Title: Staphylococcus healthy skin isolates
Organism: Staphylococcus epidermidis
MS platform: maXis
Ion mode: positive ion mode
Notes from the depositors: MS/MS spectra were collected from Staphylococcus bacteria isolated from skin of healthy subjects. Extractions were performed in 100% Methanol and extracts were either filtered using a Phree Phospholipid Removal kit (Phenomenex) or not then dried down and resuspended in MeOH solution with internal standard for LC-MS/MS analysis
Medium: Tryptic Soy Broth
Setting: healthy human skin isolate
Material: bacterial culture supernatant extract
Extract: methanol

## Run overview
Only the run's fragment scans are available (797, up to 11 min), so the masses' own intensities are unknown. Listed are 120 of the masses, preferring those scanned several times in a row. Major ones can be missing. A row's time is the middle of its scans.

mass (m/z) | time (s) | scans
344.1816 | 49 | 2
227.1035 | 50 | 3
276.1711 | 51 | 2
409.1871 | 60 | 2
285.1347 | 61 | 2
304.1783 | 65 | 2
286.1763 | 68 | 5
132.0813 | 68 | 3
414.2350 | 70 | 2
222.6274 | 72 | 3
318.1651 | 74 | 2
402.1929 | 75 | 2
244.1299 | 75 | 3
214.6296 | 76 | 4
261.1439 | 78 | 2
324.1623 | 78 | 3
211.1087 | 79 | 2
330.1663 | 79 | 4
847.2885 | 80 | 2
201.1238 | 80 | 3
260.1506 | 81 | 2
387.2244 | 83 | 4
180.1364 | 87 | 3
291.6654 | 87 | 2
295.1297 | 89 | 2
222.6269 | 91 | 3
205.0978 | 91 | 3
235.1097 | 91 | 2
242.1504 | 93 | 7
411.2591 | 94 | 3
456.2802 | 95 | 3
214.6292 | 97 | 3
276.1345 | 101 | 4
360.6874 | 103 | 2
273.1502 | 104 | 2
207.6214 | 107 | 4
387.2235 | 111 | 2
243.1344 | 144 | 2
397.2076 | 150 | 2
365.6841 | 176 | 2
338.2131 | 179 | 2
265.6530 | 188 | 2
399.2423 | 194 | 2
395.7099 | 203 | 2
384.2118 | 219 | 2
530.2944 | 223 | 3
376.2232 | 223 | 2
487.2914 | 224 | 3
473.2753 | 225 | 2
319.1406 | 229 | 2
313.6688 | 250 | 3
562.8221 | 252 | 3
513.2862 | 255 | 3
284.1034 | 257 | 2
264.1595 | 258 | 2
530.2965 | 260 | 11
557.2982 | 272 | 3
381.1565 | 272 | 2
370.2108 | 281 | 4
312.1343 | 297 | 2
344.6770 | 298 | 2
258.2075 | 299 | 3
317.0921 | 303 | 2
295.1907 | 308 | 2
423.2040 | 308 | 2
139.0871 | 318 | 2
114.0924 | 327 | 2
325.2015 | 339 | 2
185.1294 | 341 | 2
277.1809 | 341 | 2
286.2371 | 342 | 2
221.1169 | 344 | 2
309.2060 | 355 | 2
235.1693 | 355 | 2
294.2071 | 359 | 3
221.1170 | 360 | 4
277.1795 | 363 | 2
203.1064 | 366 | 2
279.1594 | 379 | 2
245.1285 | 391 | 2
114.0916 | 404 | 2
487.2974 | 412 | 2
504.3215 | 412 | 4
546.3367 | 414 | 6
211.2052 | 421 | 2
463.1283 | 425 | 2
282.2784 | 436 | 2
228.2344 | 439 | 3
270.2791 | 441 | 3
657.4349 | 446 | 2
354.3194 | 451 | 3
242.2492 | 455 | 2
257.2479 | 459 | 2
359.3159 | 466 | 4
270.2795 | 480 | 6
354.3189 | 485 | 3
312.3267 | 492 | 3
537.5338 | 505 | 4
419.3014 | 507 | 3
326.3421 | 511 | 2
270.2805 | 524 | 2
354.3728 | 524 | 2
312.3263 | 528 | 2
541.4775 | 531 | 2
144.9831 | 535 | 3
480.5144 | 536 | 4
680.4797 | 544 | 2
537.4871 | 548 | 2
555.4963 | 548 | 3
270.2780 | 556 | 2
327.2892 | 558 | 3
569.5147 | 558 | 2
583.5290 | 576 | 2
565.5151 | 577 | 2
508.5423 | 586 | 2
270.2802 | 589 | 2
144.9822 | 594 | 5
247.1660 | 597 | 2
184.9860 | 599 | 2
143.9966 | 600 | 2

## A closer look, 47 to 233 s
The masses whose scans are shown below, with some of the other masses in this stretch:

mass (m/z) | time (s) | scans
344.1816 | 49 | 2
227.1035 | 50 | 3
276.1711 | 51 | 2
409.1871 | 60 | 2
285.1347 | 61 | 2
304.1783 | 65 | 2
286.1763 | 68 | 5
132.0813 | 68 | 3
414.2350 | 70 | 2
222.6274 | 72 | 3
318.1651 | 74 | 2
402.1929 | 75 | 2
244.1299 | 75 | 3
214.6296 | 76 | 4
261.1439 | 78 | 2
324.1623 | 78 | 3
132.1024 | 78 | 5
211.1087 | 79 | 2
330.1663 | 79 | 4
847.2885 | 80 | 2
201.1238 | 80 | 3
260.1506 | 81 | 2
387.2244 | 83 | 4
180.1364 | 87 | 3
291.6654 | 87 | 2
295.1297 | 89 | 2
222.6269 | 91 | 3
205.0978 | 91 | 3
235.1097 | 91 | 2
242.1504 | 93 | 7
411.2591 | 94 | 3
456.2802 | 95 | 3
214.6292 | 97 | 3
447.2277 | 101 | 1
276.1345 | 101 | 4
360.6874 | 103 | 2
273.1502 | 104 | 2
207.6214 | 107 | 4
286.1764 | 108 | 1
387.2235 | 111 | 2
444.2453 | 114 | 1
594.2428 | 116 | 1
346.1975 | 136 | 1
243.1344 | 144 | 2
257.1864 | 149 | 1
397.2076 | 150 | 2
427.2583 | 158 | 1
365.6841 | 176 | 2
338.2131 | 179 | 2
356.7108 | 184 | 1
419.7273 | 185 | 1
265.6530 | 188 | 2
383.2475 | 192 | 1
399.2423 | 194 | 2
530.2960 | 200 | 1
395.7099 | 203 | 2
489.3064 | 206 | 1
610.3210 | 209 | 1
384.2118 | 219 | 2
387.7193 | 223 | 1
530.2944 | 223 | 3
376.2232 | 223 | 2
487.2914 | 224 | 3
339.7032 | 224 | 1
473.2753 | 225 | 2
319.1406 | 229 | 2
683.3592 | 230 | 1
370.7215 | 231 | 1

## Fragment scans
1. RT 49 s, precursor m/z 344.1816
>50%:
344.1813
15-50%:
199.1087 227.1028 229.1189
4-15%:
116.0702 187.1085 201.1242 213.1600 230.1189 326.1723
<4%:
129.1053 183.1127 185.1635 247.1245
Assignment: Tentatively Pro-Glu-Val, CC(C)C(NC(=O)C(CCC(=O)O)NC(=O)C1CCCN1)C(=O)O or a related isomer (C15H25N3O6, [M+H]+). Estimated probability 0.59.
Annotated peaks:
116.0702 = C5H10NO2+
183.1127 = C9H15N2O2+
185.1635 = C10H21N2O+
187.1085 = C8H15N2O3+
199.1087 = C9H15N2O3+
201.1242 = C9H17N2O3+
213.1600 = C11H21N2O2+
227.1028 = C10H15N2O4+
229.1189 = C10H17N2O4+
230.1189 = C14H16NO2+
326.1723 = C15H24N3O5+ loss of H2O
344.1813 = C15H26N3O6+ (precursor)

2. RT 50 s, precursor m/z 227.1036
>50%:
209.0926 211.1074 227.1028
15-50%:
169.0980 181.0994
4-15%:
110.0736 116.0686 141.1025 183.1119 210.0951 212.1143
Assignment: Best ion formula, uncertain: C10H15N2O4+. Estimated probability 0.66.
Annotated peaks:
116.0686 = C5H10NO2+
141.1025 = C7H13N2O+ loss of C3H2O3
169.0980 = C8H13N2O2+ loss of C2H2O2
183.1119 = C9H15N2O2+ loss of CO2
209.0926 = C10H13N2O3+ loss of H2O
227.1028 = C10H15N2O4+ (precursor)
Ranked candidates for C10H14N2O4 [M+H]+:
Cyclo(Pro-Glu), O=C(O)CCC1NC(=O)C2CCCN2C1=O (0.35)
not listed (0.65)

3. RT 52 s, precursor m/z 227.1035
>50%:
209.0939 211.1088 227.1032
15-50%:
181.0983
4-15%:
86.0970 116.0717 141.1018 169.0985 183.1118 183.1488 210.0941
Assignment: Best ion formula, uncertain: C10H15N2O4+. Estimated probability 0.66.
Annotated peaks:
86.0970 = C5H12N+
116.0717 = C5H10NO2+
141.1018 = C7H13N2O+ loss of C3H2O3
169.0985 = C8H13N2O2+ loss of C2H2O2
181.0983 = C9H13N2O2+ loss of CH2O2
183.1118 = C9H15N2O2+ loss of CO2
209.0939 = C10H13N2O3+ loss of H2O
227.1032 = C10H15N2O4+ (precursor)
Ranked candidates for C10H14N2O4 [M+H]+:
Cyclo(Pro-Glu), O=C(O)CCC1NC(=O)C2CCCN2C1=O (0.35)
not listed (0.65)

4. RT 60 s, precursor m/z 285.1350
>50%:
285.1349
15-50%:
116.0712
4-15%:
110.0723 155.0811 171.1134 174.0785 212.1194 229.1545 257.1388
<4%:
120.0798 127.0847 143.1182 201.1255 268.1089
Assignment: Tentatively CYCLO(-HIS-PHE), O=C1NC(Cc2cnc[nH]2)C(=O)NC1Cc1ccccc1 or a related isomer (C15H16N4O2, [M+H]+). Estimated probability 0.57.
Annotated peaks:
116.0712 = C5H10NO2+
120.0798 = C8H10N+
127.0847 = C6H11N2O+
155.0811 = C7H11N2O2+
257.1388 = C14H17N4O+ loss of CO
268.1089 = C15H14N3O2+ loss of NH3
285.1349 = C15H17N4O2+ (precursor)

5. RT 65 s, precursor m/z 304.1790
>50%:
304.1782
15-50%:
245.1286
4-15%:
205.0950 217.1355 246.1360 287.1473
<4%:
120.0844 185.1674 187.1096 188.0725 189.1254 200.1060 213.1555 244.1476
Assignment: Best ion formula, uncertain: C15H22N5O2+. This scan alone may not settle the call. Estimated probability 0.54.
Annotated peaks:
188.0725 = C11H10NO2+
200.1060 = C13H14NO+
217.1355 = C13H17N2O+ loss of C2H5N3O
245.1286 = C14H17N2O2+ loss of CH5N3
246.1360 = C12H16N5O+ loss of C3H6O
287.1473 = C15H19N4O2+ loss of NH3
304.1782 = C15H22N5O2+ (precursor)
Ranked candidates for C15H21N5O2 [M+H]+:
N=C(N)NCCCC1NC(=O)C(Cc2ccccc2)NC1=O (0.33)
not listed (0.67)

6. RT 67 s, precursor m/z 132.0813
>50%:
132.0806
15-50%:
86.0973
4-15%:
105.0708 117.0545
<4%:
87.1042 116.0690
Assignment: The ion is C9H10N+. This scan alone may not settle the call.

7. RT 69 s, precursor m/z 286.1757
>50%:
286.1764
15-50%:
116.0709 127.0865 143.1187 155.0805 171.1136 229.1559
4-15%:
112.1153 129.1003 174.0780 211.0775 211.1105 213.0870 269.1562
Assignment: Ion C13H24N3O4+, likely [M+H]+ of C13H23N3O4; structure open. Estimated probability 0.90. Likely class: Carboxylic acids and derivatives. This scan alone may not settle the call.
Annotated peaks:
116.0709 = C5H10NO2+
127.0865 = C6H11N2O+
129.1003 = C6H13N2O+
143.1187 = C7H15N2O+
155.0805 = C7H11N2O2+
171.1136 = C8H15N2O2+
213.0870 = C9H13N2O4+ loss of C4H11N
229.1559 = C11H21N2O3+ loss of C2H3NO
286.1764 = C13H24N3O4+ (precursor)
Ranked candidates for C13H23N3O4 [M+H]+:
Gly-Leu-Pro, CC(C)CC(NC(=O)CN)C(=O)N1CCCC1C(=O)O (0.15)
Gly-Ile-Pro, CCC(C)C(NC(=O)CN)C(=O)N1CCCC1C(=O)O (0.06)
not listed (0.79)

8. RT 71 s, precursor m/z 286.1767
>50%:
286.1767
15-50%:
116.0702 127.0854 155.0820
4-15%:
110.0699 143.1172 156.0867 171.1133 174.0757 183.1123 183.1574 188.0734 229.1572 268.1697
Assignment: Ion C13H24N3O4+, likely [M+H]+ of C13H23N3O4; structure open. Estimated probability 0.93. Likely class: Carboxylic acids and derivatives. This scan alone may not settle the call.
Annotated peaks:
110.0699 = C5H8N3+
116.0702 = C5H10NO2+
127.0854 = C6H11N2O+
143.1172 = C7H15N2O+
155.0820 = C7H11N2O2+
171.1133 = C8H15N2O2+
174.0757 = C7H12NO4+
183.1123 = C9H15N2O2+
286.1767 = C13H24N3O4+ (precursor)
Ranked candidates for C13H23N3O4 [M+H]+:
Gly-Leu-Pro, CC(C)CC(NC(=O)CN)C(=O)N1CCCC1C(=O)O (0.15)
Gly-Ile-Pro, CCC(C)C(NC(=O)CN)C(=O)N1CCCC1C(=O)O (0.06)
not listed (0.79)

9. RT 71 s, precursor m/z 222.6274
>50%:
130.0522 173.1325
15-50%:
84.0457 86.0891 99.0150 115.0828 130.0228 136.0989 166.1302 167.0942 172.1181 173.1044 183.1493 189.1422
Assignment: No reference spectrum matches. No confident formula.

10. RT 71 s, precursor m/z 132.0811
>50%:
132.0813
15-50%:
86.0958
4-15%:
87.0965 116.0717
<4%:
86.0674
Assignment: The ion is C9H10N+. This scan alone may not settle the call.

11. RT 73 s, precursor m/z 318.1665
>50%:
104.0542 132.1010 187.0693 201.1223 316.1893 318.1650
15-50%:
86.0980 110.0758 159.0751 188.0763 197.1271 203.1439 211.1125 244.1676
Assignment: Best ion formula, uncertain: C13H24N3O6+. This scan alone may not settle the call. Estimated probability 0.73.
Annotated peaks:
86.0980 = C5H12N+
132.1010 = C6H14NO2+
159.0751 = C6H11N2O3+
187.0693 = C7H11N2O4+
197.1271 = C10H17N2O2+
201.1223 = C9H17N2O3+
244.1676 = C11H22N3O3+ loss of C2H2O3
318.1650 = C13H24N3O6+ (precursor)
Ranked candidates for C13H23N3O6 [M+H]+:
Glu-Gly-Ile, CCC(C)C(NC(=O)CNC(=O)C(N)CCC(=O)O)C(=O)O (0.11)
Glu-Gly-Leu, CC(C)CC(NC(=O)CNC(=O)C(N)CCC(=O)O)C(=O)O (0.03)
not listed (0.86)

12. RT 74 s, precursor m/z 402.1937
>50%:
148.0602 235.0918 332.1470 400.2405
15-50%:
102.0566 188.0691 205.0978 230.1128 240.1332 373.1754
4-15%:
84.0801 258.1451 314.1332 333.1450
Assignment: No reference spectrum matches. No confident formula. Small ions: 102.0566 C4H8NO2+, 84.0801 C5H10N+.

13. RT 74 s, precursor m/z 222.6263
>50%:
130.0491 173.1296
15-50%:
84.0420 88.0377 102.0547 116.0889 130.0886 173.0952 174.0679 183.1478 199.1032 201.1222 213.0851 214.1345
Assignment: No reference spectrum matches. No confident formula.

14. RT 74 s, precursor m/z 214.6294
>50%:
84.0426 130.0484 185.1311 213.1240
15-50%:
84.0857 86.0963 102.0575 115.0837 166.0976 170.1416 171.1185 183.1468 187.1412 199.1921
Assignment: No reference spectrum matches. No confident formula.

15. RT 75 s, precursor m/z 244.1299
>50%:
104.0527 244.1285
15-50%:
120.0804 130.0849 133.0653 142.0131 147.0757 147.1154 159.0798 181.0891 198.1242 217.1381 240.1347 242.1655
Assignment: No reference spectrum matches. No confident formula. Precursor loses CH2O2 to 198.1242. Small ions: 142.0131 C5H4NO4+.

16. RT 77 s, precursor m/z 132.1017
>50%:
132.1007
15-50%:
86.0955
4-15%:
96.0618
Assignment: Ion C6H14NO2+, likely [M+H]+ of C6H13NO2; structure open. Estimated probability 0.92. Likely class: Carboxylic acids and derivatives. This scan alone may not settle the call.
Annotated peaks:
86.0955 = C5H12N+ loss of CH2O2
132.1007 = C6H14NO2+ (precursor)
Ranked candidates for C6H13NO2 [M+H]+:
Leucine, CC(C)CC(N)C(=O)O (0.45)
Isoleucine, CCC(C)C(N)C(=O)O (0.06)
not listed (0.49)

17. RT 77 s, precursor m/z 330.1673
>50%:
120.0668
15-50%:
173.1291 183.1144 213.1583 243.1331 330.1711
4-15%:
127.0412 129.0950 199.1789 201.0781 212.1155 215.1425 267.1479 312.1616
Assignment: Best ion formula, uncertain: C19H24NO4+. This scan alone may not settle the call. Estimated probability 0.78.
Annotated peaks:
120.0668 = C4H10NO3+
183.1144 = C14H15+
215.1425 = C15H19O+
312.1616 = C19H22NO3+ loss of H2O
330.1711 = C19H24NO4+ (precursor)

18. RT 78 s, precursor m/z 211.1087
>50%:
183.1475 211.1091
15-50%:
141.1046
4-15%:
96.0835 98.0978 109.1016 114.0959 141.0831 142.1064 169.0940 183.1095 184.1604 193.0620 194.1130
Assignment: Best ion formula, uncertain: C10H15N2O3+. This scan alone may not settle the call.

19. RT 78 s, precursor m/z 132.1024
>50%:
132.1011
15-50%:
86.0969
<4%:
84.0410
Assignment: Tentatively Leucine, CC(C)CC(N)C(=O)O or a related isomer (C6H13NO2, [M+H]+). Estimated probability 0.52. Likely class: Carboxylic acids and derivatives. This scan alone may not settle the call.
Annotated peaks:
86.0969 = C5H12N+ loss of CH2O2
132.1011 = C6H14NO2+ (precursor)

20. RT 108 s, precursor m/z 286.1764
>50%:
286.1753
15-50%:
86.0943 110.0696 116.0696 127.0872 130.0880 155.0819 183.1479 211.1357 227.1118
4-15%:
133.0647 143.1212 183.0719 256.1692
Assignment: Ion C13H24N3O4+, likely [M+H]+ of C13H23N3O4; structure open. This scan alone may not settle the call. Estimated probability 0.80.
Annotated peaks:
110.0696 = C5H8N3+
116.0696 = C5H10NO2+
127.0872 = C6H11N2O+
133.0647 = C9H9O+
155.0819 = C7H11N2O2+
183.1479 = C10H19N2O+
286.1753 = C13H24N3O4+ (precursor)
Ranked candidates for C13H23N3O4 [M+H]+:
CC(C)CC(N)C(=O)NCC(=O)N1CCCC1C(=O)O (0.17)
Ile-Gly-Pro, CCC(C)C(N)C(=O)NCC(=O)N1CCCC1C(=O)O (0.09)
Gly-Leu-Pro, CC(C)CC(NC(=O)CN)C(=O)N1CCCC1C(=O)O (0.06)
Gly-Ile-Pro, CCC(C)C(NC(=O)CN)C(=O)N1CCCC1C(=O)O (0.04)
not listed (0.64)

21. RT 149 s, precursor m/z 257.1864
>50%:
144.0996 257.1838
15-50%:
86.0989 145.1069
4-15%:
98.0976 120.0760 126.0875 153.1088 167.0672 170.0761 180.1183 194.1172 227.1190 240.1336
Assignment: Best ion formula, uncertain: C13H25N2O3+. This scan alone may not settle the call. Some main peaks are unassigned, so the spectrum may be mixed.

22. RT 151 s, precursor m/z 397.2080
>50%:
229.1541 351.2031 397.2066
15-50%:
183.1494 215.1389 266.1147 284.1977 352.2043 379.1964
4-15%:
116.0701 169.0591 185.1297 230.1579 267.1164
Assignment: Ion C18H29N4O6+, likely [M+H]+ of C18H28N4O6; structure open. Estimated probability 0.92. Likely class: Polypeptides.
Annotated peaks:
116.0701 = C5H10NO2+
169.0591 = C7H9N2O3+
183.1494 = C10H19N2O+
185.1297 = C9H17N2O2+
215.1389 = C10H19N2O3+
229.1541 = C11H21N2O3+
284.1977 = C14H26N3O3+
351.2031 = C17H27N4O4+ loss of CH2O2
379.1964 = C18H27N4O5+ loss of H2O
397.2066 = C18H29N4O6+ (precursor)
Ranked candidates for C18H28N4O6 [M+H]+:
CCC(C)C(NC(=O)C1CCCN1C(=O)CNC(=O)C1CCC(=O)N1)C(=O)O (in silico) (0.18)
CC(C)CC(NC(=O)C1CCCN1C(=O)CNC(=O)C1CCC(=O)N1)C(=O)O (in silico) (0.05)
not listed (0.77)

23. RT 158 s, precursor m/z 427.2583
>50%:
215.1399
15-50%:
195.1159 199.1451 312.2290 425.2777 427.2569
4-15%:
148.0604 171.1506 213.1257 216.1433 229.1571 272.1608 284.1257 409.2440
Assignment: Best ion formula, uncertain: C20H35N4O6+. Estimated probability 0.63.
Annotated peaks:
148.0604 = C5H10NO4+
171.1506 = C9H19N2O+
195.1159 = C15H15+
199.1451 = C10H19N2O2+
215.1399 = C10H19N2O3+
272.1608 = C12H22N3O4+
312.2290 = C16H30N3O3+
409.2440 = C20H33N4O5+ loss of H2O
427.2569 = C20H35N4O6+ (precursor)

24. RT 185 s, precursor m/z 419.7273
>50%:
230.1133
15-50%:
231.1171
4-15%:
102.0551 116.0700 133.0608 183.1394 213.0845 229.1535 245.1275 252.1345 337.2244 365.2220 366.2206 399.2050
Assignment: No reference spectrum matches. No confident formula. Small ions: 116.0700 C5H10NO2+, 102.0551 C4H8NO2+.

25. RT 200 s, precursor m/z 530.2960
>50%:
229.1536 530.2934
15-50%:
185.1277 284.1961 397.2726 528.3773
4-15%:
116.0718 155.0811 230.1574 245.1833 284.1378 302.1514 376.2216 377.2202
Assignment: Ion C27H40N5O6+, likely [M+H]+ of C27H39N5O6; structure open. Estimated probability 0.95. Likely class: Polypeptides.
Annotated peaks:
116.0718 = C5H10NO2+
155.0811 = C7H11N2O2+
185.1277 = C9H17N2O2+
229.1536 = C11H21N2O3+
245.1833 = C12H25N2O3+
284.1961 = C14H26N3O3+
302.1514 = C16H20N3O3+
530.2934 = C27H40N5O6+ (precursor)
Ranked candidates for C27H39N5O6 [M+H]+:
CC(C)CC(NC(=O)C1CCCN1C(=O)C(Cc1ccccc1)NC(=O)C1CCCN1C(=O)CN)C(=O)O (0.16)
CCC(C)C(NC(=O)C1CCCN1C(=O)C(Cc1ccccc1)NC(=O)C1CCCN1C(=O)CN)C(=O)O (0.13)
not listed (0.71)

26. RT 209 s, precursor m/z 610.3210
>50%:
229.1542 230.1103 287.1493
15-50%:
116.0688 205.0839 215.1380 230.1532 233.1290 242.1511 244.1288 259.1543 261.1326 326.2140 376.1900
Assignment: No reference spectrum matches. No confident formula. Small ions: 116.0688 C5H10NO2+.

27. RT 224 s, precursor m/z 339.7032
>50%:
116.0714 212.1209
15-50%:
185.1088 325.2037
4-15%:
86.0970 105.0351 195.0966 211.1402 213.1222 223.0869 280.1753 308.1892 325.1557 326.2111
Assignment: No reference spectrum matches. No confident formula. Small ions: 116.0714 C5H10NO2+, 86.0970 C5H12N+.

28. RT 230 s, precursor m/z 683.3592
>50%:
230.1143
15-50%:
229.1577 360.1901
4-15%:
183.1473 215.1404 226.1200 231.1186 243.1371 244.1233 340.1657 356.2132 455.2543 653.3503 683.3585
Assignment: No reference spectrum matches. No confident formula. Precursor loses CH2O to 653.3503.

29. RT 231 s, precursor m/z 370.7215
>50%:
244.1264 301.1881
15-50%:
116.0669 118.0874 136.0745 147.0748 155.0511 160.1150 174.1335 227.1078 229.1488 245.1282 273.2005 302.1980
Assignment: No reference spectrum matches. No confident formula. Small ions: 147.0748 C5H11N2O3+, 118.0874 C5H12NO2+.

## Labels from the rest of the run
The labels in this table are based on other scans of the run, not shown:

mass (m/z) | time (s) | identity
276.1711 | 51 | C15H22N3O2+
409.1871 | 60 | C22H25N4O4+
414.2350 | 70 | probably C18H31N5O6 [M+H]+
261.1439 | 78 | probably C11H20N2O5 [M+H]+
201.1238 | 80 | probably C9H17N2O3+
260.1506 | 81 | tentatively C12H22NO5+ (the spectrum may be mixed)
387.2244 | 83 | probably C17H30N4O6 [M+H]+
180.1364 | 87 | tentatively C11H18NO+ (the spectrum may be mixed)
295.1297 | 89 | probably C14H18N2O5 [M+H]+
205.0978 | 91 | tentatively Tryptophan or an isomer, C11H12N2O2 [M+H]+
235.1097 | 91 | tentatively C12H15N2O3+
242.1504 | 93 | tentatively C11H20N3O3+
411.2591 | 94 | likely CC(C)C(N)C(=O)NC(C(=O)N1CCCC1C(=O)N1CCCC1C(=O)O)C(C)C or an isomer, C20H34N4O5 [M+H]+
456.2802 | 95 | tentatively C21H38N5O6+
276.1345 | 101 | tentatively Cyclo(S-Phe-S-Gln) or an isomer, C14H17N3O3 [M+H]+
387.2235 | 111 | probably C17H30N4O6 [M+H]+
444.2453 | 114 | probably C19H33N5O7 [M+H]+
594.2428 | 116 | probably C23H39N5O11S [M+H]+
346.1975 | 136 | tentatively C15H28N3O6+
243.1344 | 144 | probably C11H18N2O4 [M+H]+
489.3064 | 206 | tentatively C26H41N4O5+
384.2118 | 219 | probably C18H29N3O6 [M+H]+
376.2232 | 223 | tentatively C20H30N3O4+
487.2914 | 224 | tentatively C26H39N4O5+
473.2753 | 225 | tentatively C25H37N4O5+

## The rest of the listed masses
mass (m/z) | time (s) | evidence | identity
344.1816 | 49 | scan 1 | tentatively Pro-Glu-Val or an isomer, C15H25N3O6 [M+H]+
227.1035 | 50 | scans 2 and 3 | tentatively C10H15N2O4+
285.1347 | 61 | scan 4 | tentatively CYCLO(-HIS-PHE) or an isomer, C15H16N4O2 [M+H]+
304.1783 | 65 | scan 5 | tentatively C15H22N5O2+
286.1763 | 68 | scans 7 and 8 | probably C13H23N3O4 [M+H]+
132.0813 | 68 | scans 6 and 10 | probably C9H10N+
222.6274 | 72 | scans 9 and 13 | no label
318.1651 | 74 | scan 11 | tentatively C13H24N3O6+
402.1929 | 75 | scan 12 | no label
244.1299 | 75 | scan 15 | no label
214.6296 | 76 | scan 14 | no label
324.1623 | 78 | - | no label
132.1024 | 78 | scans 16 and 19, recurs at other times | tentatively Leucine or an isomer, C6H13NO2 [M+H]+ (perhaps background, or a peak's tail)
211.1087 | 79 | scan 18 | tentatively C10H15N2O3+
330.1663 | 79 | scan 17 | tentatively C19H24NO4+
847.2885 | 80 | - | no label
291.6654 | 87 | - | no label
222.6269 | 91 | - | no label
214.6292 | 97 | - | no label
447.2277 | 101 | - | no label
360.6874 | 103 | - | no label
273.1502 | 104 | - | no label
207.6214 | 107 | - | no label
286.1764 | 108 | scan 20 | probably C13H23N3O4 [M+H]+
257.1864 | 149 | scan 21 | tentatively C13H25N2O3+ (the spectrum may be mixed)
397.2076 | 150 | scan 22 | probably C18H28N4O6 [M+H]+
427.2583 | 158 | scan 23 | tentatively C20H35N4O6+
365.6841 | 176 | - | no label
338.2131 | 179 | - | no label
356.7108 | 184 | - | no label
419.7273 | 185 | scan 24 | no label
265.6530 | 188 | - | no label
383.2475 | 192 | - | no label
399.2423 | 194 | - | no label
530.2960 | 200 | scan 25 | probably C27H39N5O6 [M+H]+
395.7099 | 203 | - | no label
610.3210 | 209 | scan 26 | no label
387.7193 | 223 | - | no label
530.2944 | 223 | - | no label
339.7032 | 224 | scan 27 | no label
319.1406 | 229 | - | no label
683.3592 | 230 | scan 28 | no label
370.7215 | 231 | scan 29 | no label